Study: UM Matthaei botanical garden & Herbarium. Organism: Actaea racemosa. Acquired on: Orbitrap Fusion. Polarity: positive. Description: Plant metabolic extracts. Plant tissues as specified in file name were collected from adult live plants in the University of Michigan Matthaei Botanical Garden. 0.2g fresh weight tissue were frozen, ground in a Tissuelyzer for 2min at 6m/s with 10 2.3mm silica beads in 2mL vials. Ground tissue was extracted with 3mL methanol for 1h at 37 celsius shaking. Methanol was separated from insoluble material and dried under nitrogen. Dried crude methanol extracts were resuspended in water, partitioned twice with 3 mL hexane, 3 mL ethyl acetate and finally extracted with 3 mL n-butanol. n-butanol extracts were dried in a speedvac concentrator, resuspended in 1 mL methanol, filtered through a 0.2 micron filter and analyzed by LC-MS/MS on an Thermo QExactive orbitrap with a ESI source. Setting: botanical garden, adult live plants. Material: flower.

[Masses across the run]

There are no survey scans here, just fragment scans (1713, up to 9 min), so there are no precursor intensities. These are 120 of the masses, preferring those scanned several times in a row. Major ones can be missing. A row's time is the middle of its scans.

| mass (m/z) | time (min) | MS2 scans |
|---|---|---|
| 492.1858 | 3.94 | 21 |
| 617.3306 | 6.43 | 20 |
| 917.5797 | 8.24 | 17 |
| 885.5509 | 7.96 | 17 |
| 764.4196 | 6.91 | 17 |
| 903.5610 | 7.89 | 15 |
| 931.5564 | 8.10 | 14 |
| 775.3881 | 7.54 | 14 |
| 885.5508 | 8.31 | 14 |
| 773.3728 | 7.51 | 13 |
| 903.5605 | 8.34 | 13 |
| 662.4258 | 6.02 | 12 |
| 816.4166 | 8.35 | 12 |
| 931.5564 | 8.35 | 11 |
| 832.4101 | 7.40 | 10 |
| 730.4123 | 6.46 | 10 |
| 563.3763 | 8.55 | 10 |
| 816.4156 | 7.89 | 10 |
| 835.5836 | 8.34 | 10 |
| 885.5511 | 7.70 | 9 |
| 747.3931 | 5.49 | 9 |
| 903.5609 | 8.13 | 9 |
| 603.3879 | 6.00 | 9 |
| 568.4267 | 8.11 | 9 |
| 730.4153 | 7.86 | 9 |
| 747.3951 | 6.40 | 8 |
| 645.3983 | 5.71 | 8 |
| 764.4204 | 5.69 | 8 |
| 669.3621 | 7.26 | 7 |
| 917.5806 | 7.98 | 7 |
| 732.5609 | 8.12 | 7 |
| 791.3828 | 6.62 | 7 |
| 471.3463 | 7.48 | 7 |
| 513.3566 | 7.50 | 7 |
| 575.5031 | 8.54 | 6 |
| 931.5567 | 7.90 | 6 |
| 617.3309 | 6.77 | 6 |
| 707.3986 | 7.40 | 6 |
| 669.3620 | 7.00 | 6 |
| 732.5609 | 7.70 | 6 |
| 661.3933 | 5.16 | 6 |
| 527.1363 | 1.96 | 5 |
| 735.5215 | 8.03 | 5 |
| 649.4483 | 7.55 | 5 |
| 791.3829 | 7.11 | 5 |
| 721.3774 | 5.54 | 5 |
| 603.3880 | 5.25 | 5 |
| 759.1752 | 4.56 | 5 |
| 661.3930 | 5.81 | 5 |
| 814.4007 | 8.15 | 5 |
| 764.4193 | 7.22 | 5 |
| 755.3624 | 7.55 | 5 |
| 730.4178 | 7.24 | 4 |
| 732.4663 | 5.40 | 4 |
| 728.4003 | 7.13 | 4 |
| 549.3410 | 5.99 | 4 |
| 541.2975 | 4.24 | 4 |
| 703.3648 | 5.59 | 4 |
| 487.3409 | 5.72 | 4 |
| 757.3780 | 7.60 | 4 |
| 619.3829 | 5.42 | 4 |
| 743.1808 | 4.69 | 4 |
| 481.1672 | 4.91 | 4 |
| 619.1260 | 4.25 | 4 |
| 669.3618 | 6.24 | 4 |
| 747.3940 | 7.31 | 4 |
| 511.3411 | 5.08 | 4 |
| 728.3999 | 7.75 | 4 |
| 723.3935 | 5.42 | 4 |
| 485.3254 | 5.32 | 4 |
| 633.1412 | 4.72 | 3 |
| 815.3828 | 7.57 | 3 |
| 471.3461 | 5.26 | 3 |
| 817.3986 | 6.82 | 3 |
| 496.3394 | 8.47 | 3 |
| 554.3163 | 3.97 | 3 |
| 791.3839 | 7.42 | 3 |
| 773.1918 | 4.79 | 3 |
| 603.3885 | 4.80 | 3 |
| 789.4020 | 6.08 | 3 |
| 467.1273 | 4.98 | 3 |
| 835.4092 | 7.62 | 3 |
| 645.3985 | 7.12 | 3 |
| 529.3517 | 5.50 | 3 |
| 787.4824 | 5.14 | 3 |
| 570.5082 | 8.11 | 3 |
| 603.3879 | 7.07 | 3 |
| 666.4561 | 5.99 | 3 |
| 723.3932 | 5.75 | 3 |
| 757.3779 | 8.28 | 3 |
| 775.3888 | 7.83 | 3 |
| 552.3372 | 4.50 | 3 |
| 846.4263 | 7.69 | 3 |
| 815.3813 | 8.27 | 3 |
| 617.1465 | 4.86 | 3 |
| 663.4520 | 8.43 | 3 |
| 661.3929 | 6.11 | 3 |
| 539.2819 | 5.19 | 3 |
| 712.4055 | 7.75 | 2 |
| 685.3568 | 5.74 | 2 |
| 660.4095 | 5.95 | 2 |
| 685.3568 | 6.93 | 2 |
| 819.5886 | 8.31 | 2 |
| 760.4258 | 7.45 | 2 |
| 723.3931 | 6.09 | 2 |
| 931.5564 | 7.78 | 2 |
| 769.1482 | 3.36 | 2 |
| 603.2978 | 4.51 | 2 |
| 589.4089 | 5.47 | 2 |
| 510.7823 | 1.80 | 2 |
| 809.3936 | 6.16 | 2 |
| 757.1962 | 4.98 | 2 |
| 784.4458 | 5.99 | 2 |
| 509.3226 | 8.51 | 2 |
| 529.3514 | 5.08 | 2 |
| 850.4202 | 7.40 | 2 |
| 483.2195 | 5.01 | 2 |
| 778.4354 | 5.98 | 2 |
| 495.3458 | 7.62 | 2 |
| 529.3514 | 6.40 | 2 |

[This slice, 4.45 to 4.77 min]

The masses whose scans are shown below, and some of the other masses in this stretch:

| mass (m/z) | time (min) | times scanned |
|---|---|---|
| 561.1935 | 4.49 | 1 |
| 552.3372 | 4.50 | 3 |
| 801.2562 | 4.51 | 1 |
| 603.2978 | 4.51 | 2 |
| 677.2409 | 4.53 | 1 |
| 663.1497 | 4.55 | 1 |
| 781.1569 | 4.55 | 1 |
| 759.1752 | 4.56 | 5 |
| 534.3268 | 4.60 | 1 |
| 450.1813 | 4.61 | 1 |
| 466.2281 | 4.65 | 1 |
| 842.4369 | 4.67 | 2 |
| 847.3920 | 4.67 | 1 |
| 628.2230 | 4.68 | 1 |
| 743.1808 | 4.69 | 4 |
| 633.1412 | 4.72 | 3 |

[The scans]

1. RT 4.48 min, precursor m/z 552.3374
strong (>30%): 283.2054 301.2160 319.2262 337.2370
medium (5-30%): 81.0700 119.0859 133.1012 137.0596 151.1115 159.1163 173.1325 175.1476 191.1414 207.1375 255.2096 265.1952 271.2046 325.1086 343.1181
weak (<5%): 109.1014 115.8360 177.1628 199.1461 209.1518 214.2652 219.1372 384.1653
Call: Likely formula C26H46O11 ([M+NH4]+, ion C26H50NO11+). Some main peaks are unassigned, so the spectrum may be mixed.

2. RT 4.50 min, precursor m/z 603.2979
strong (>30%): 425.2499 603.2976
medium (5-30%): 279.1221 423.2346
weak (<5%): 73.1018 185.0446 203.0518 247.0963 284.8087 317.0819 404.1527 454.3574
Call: Likely formula C27H48O13 ([M+Na]+, ion C27H48NaO13+).
Fragment ions:
  603.2976 = precursor
  425.2499 = C21H38NaO7+
  423.2346 = C21H36NaO7+
  279.1221 = C15H19O5+
  247.0963 = C14H15O4+
  203.0518 = C6H12NaO6+
Structure candidates for C27H48O13 [M+Na]+, most likely first:
  C=CC(C)(CCC=C(C)CCC(OC1OC(CO)C(O)C(O)C1O)C(C)(C)O)OC1OC(CO)C(O)C(O)C1O (in silico), p=13%
  C=CC(C)(CCC=C(C)CCC(O)C(C)(C)OC1OC(CO)C(O)C(O)C1O)OC1OC(CO)C(O)C(O)C1O (in silico), p=5%
  not listed, p=82%

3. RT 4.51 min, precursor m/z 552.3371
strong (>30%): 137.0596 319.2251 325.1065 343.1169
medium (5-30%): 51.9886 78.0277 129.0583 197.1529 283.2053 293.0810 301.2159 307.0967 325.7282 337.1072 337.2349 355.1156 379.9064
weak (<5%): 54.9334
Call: Composition C26H50NO11+; not identified further. A better scan would help confirm this. Some main peaks are unassigned, so the spectrum may be mixed.

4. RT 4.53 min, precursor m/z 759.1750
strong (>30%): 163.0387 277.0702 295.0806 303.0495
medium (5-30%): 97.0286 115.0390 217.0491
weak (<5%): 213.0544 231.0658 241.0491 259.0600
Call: [M+H]+ of C35H34O19; a weak lead is O=C(C=Cc1ccc(O)c(O)c1)OC1C(OCC2OC(Oc3c(-c4ccc(O)c(O)c4)oc4cc(O)cc(O)c4c3=O)C(O)C(O)C2O)OCC(O)C1O or something close to it. Likely class: Flavonoids.
Fragment ions:
  303.0495 = C15H11O7+
  295.0806 = C14H15O7+
  277.0702 = C14H13O6+
  241.0491 = C14H9O4+
  231.0658 = C13H11O4+
  217.0491 = C12H9O4+
  213.0544 = C13H9O3+
  163.0387 = C9H7O3+
  115.0390 = C5H7O3+
  97.0286 = C5H5O2+

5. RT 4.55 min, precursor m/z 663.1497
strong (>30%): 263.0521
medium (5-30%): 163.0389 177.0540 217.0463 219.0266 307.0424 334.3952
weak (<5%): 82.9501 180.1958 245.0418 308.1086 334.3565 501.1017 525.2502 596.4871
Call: Ranked ion formulas (unconfirmed): C28H32NaO17+ 0.18.

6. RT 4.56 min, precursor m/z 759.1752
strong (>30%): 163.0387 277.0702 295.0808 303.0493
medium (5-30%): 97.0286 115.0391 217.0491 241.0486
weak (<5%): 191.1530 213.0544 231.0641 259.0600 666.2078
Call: [M+H]+ of C35H34O19; a weak lead is O=C(C=Cc1ccc(O)c(O)c1)OC1C(OCC2OC(Oc3c(-c4ccc(O)c(O)c4)oc4cc(O)cc(O)c4c3=O)C(O)C(O)C2O)OCC(O)C1O or something close to it. Likely class: Flavonoids.
Fragment ions:
  303.0493 = C15H11O7+
  295.0808 = C14H15O7+
  277.0702 = C14H13O6+
  241.0486 = C14H9O4+
  217.0491 = C12H9O4+
  163.0387 = C9H7O3+
  115.0391 = C5H7O3+
  97.0286 = C5H5O2+

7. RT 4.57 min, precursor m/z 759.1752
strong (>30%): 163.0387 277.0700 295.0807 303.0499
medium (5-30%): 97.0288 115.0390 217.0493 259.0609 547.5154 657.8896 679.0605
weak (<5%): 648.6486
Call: [M+H]+ of C35H34O19; a weak lead is O=C(C=Cc1ccc(O)c(O)c1)OC1C(OCC2OC(Oc3c(-c4ccc(O)c(O)c4)oc4cc(O)cc(O)c4c3=O)C(O)C(O)C2O)OCC(O)C1O or something close to it. Likely class: Flavonoids.
Fragment ions:
  303.0499 = C15H11O7+
  295.0807 = C14H15O7+
  277.0700 = C14H13O6+
  259.0609 = C14H11O5+
  217.0493 = C12H9O4+
  163.0387 = C9H7O3+
  115.0390 = C5H7O3+
  97.0288 = C5H5O2+

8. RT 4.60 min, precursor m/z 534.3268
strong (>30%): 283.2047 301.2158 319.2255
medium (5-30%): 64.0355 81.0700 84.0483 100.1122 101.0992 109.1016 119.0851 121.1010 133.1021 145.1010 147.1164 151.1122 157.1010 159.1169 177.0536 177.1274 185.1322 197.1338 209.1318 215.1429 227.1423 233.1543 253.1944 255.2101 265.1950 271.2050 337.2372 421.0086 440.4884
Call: Likely formula C26H44O10 ([M+NH4]+, ion C26H48NO10+). Likely class: Prenol lipids.
Fragment ions:
  337.2372 = C20H33O4+
  283.2047 = C20H27O+
  271.2050 = C19H27O+
  265.1950 = C20H25+
  255.2101 = C19H27+
  253.1944 = C19H25+
  233.1543 = C15H21O2+
  227.1423 = C16H19O+
  215.1429 = C15H19O+
  209.1318 = C16H17+
  185.1322 = C14H17+
  177.1274 = C12H17O+
  157.1010 = C12H13+
  151.1122 = C10H15O+
  147.1164 = C11H15+
  145.1010 = C11H13+
  133.1021 = C10H13+
  119.0851 = C9H11+
  109.1016 = C8H13+
  81.0700 = C6H9+

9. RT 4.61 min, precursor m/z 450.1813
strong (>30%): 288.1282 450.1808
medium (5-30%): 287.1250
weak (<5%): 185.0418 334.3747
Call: Tentative composition C21H30NaO9+. The selected precursor is its M+1 isotope peak.

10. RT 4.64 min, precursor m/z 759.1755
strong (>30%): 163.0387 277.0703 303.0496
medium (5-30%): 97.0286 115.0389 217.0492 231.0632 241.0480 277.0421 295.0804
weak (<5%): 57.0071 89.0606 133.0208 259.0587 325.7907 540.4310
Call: [M+H]+ of C35H34O19; a weak lead is O=C(C=Cc1ccc(O)c(O)c1)OC1C(OCC2OC(Oc3c(-c4ccc(O)c(O)c4)oc4cc(O)cc(O)c4c3=O)C(O)C(O)C2O)OCC(O)C1O or something close to it. Likely class: Flavonoids.
Fragment ions:
  303.0496 = C15H11O7+
  295.0804 = C14H15O7+
  277.0703 = C14H13O6+
  217.0492 = C12H9O4+
  163.0387 = C9H7O3+
  115.0389 = C5H7O3+
  97.0286 = C5H5O2+

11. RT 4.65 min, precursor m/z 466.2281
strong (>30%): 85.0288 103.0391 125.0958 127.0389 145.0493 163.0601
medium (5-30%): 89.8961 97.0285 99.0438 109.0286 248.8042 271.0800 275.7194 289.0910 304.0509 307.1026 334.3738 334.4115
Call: Likely formula C20H32O11 ([M+NH4]+, ion C20H36NO11+). Likely class: Saccharolipids.
Fragment ions:
  307.1026 = C12H19O9+
  289.0910 = C12H17O8+
  163.0601 = C6H11O5+
  145.0493 = C6H9O4+
  127.0389 = C6H7O3+
  125.0958 = C8H13O+
  109.0286 = C6H5O2+
  103.0391 = C4H7O3+
  99.0438 = C5H7O2+
  97.0285 = C5H5O2+
  85.0288 = C4H5O2+

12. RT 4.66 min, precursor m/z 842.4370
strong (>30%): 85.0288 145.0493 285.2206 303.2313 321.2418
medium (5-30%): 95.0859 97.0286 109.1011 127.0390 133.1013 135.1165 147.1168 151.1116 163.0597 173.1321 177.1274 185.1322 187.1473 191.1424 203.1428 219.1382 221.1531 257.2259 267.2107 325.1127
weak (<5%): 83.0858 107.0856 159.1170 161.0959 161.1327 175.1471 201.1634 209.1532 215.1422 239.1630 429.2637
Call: Likely formula C38H64O19 ([M+NH4]+, ion C38H68NO19+).
Fragment ions:
  325.1127 = C12H21O10+
  321.2418 = C20H33O3+
  303.2313 = C20H31O2+
  285.2206 = C20H29O+
  267.2107 = C20H27+
  257.2259 = C19H29+
  221.1531 = C14H21O2+
  219.1382 = C14H19O2+
  215.1422 = C15H19O+
  209.1532 = C13H21O2+
  203.1428 = C14H19O+
  201.1634 = C15H21+
  191.1424 = C13H19O+
  185.1322 = C14H17+
  177.1274 = C12H17O+
  173.1321 = C13H17+
  163.0597 = C6H11O5+
  161.1327 = C12H17+
  161.0959 = C11H13O+
  151.1116 = C10H15O+
  147.1168 = C11H15+
  145.0493 = C6H9O4+
  135.1165 = C10H15+
  133.1013 = C10H13+
  127.0390 = C6H7O3+
  109.1011 = C8H13+
  107.0856 = C8H11+
  97.0286 = C5H5O2+
  95.0859 = C7H11+
  85.0288 = C4H5O2+
  83.0858 = C6H11+

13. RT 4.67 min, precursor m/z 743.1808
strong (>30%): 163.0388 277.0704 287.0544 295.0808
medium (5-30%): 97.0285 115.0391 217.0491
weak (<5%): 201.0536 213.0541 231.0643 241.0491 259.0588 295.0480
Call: Composition C35H35O18+; not identified further. Likely class: Flavonoids.
Fragment ions:
  295.0808 = C14H15O7+
  287.0544 = C15H11O6+
  277.0704 = C14H13O6+
  241.0491 = C14H9O4+
  231.0643 = C13H11O4+
  217.0491 = C12H9O4+
  163.0388 = C9H7O3+
  115.0391 = C5H7O3+
  97.0285 = C5H5O2+

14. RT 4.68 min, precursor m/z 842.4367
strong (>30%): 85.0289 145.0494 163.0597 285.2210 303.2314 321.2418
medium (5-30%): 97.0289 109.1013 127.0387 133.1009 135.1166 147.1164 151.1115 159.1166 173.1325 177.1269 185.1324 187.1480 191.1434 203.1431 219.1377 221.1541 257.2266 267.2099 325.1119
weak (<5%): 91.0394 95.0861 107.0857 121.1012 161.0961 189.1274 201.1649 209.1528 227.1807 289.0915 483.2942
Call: Likely formula C38H64O19 ([M+NH4]+, ion C38H68NO19+).
Fragment ions:
  483.2942 = C26H43O8+
  325.1119 = C12H21O10+
  321.2418 = C20H33O3+
  303.2314 = C20H31O2+
  285.2210 = C20H29O+
  267.2099 = C20H27+
  257.2266 = C19H29+
  221.1541 = C14H21O2+
  219.1377 = C14H19O2+
  209.1528 = C13H21O2+
  203.1431 = C14H19O+
  191.1434 = C13H19O+
  185.1324 = C14H17+
  177.1269 = C12H17O+
  173.1325 = C13H17+
  163.0597 = C6H11O5+
  161.0961 = C11H13O+
  151.1115 = C10H15O+
  147.1164 = C11H15+
  145.0494 = C6H9O4+
  135.1166 = C10H15+
  133.1009 = C10H13+
  127.0387 = C6H7O3+
  109.1013 = C8H13+
  97.0289 = C5H5O2+
  85.0289 = C4H5O2+

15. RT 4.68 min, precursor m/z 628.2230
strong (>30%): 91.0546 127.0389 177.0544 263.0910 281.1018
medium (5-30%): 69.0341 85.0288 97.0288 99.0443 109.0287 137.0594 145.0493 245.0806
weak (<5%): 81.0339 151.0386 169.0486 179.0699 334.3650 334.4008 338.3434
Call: Tentative composition C28H38NO15+.
Fragment ions:
  281.1018 = C14H17O6+
  263.0910 = C14H15O5+
  245.0806 = C14H13O4+
  177.0544 = C10H9O3+
  151.0386 = C8H7O3+
  145.0493 = C6H9O4+
  137.0594 = C8H9O2+
  127.0389 = C6H7O3+
  109.0287 = C6H5O2+
  99.0443 = C5H7O2+
  97.0288 = C5H5O2+
  91.0546 = C7H7+
  85.0288 = C4H5O2+
  69.0341 = C4H5O+

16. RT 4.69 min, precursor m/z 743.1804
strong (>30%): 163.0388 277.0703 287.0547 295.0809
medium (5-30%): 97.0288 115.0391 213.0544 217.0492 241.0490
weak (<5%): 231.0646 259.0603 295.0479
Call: Composition C35H35O18+; not identified further. Likely class: Flavonoids.
Fragment ions:
  295.0809 = C14H15O7+
  287.0547 = C15H11O6+
  277.0703 = C14H13O6+
  259.0603 = C14H11O5+
  241.0490 = C14H9O4+
  231.0646 = C13H11O4+
  217.0492 = C12H9O4+
  213.0544 = C13H9O3+
  163.0388 = C9H7O3+
  115.0391 = C5H7O3+
  97.0288 = C5H5O2+

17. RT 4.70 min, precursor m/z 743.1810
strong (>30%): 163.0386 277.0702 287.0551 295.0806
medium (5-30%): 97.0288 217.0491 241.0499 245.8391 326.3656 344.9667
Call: Composition C35H35O18+; not identified further. Likely class: Flavonoids.
Fragment ions:
  295.0806 = C14H15O7+
  287.0551 = C15H11O6+
  277.0702 = C14H13O6+
  241.0499 = C14H9O4+
  217.0491 = C12H9O4+
  163.0386 = C9H7O3+
  97.0288 = C5H5O2+

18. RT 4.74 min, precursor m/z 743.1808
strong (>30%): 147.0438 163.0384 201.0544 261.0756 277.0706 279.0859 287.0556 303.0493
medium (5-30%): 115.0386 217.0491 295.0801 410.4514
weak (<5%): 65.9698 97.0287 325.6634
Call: Likely formula C35H34O18 ([M+H]+, ion C35H35O18+). Likely class: Flavonoids.
Fragment ions:
  303.0493 = C15H11O7+
  295.0801 = C14H15O7+
  287.0556 = C15H11O6+
  279.0859 = C14H15O6+
  277.0706 = C14H13O6+
  261.0756 = C14H13O5+
  217.0491 = C12H9O4+
  163.0384 = C9H7O3+
  147.0438 = C9H7O2+
  115.0386 = C5H7O3+
  97.0287 = C5H5O2+

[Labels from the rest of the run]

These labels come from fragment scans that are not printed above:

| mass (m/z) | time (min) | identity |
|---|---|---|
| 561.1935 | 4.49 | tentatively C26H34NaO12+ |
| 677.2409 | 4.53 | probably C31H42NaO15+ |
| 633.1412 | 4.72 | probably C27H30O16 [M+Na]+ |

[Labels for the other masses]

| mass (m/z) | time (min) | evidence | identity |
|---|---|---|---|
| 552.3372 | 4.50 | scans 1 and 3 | probably C26H46O11 [M+NH4]+ (the spectrum may be mixed) |
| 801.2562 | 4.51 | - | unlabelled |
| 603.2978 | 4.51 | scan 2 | probably C27H48O13 [M+Na]+ |
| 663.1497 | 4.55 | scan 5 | unlabelled |
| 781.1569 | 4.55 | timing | probably [M+Na]+ of the molecule that gives 759.1752 (C35H34O19) |
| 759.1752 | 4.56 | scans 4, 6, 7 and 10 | tentatively O=C(C=Cc1ccc(O)c(O)c1)OC1C(OCC2OC(Oc3c(-c4ccc(O)c(O)c4)oc4cc(O)cc(O)c4c3=O)C(O)C(O)C2O)OCC(O)C1O or an isomer, C35H34O19 [M+H]+ |
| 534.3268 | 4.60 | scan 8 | probably C26H44O10 [M+NH4]+ |
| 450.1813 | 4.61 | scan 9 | perhaps an isotope peak of C21H30NaO9+ |
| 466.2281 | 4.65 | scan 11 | probably C20H32O11 [M+NH4]+ |
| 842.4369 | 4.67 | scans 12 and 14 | probably C38H64O19 [M+NH4]+ |
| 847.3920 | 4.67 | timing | probably [M+Na]+ of the molecule that gives 842.4369 (C38H64O19) |
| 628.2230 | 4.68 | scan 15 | tentatively C28H38NO15+ |
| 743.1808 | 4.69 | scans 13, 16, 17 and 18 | probably C35H34O18 [M+H]+ |

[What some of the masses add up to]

- At 4.56 min, 2 masses probably come from one molecule, tentatively O=C(C=Cc1ccc(O)c(O)c1)OC1C(OCC2OC(Oc3c(-c4ccc(O)c(O)c4)oc4cc(O)cc(O)c4c3=O)C(O)C(O)C2O)OCC(O)C1O or an isomer (C35H34O19): 759.1752 [M+H]+ and 781.1569 [M+Na]+.
- At 4.67 min, 2 masses probably come from one molecule, C38H64O19: 842.4369 [M+NH4]+ and 847.3920 [M+Na]+.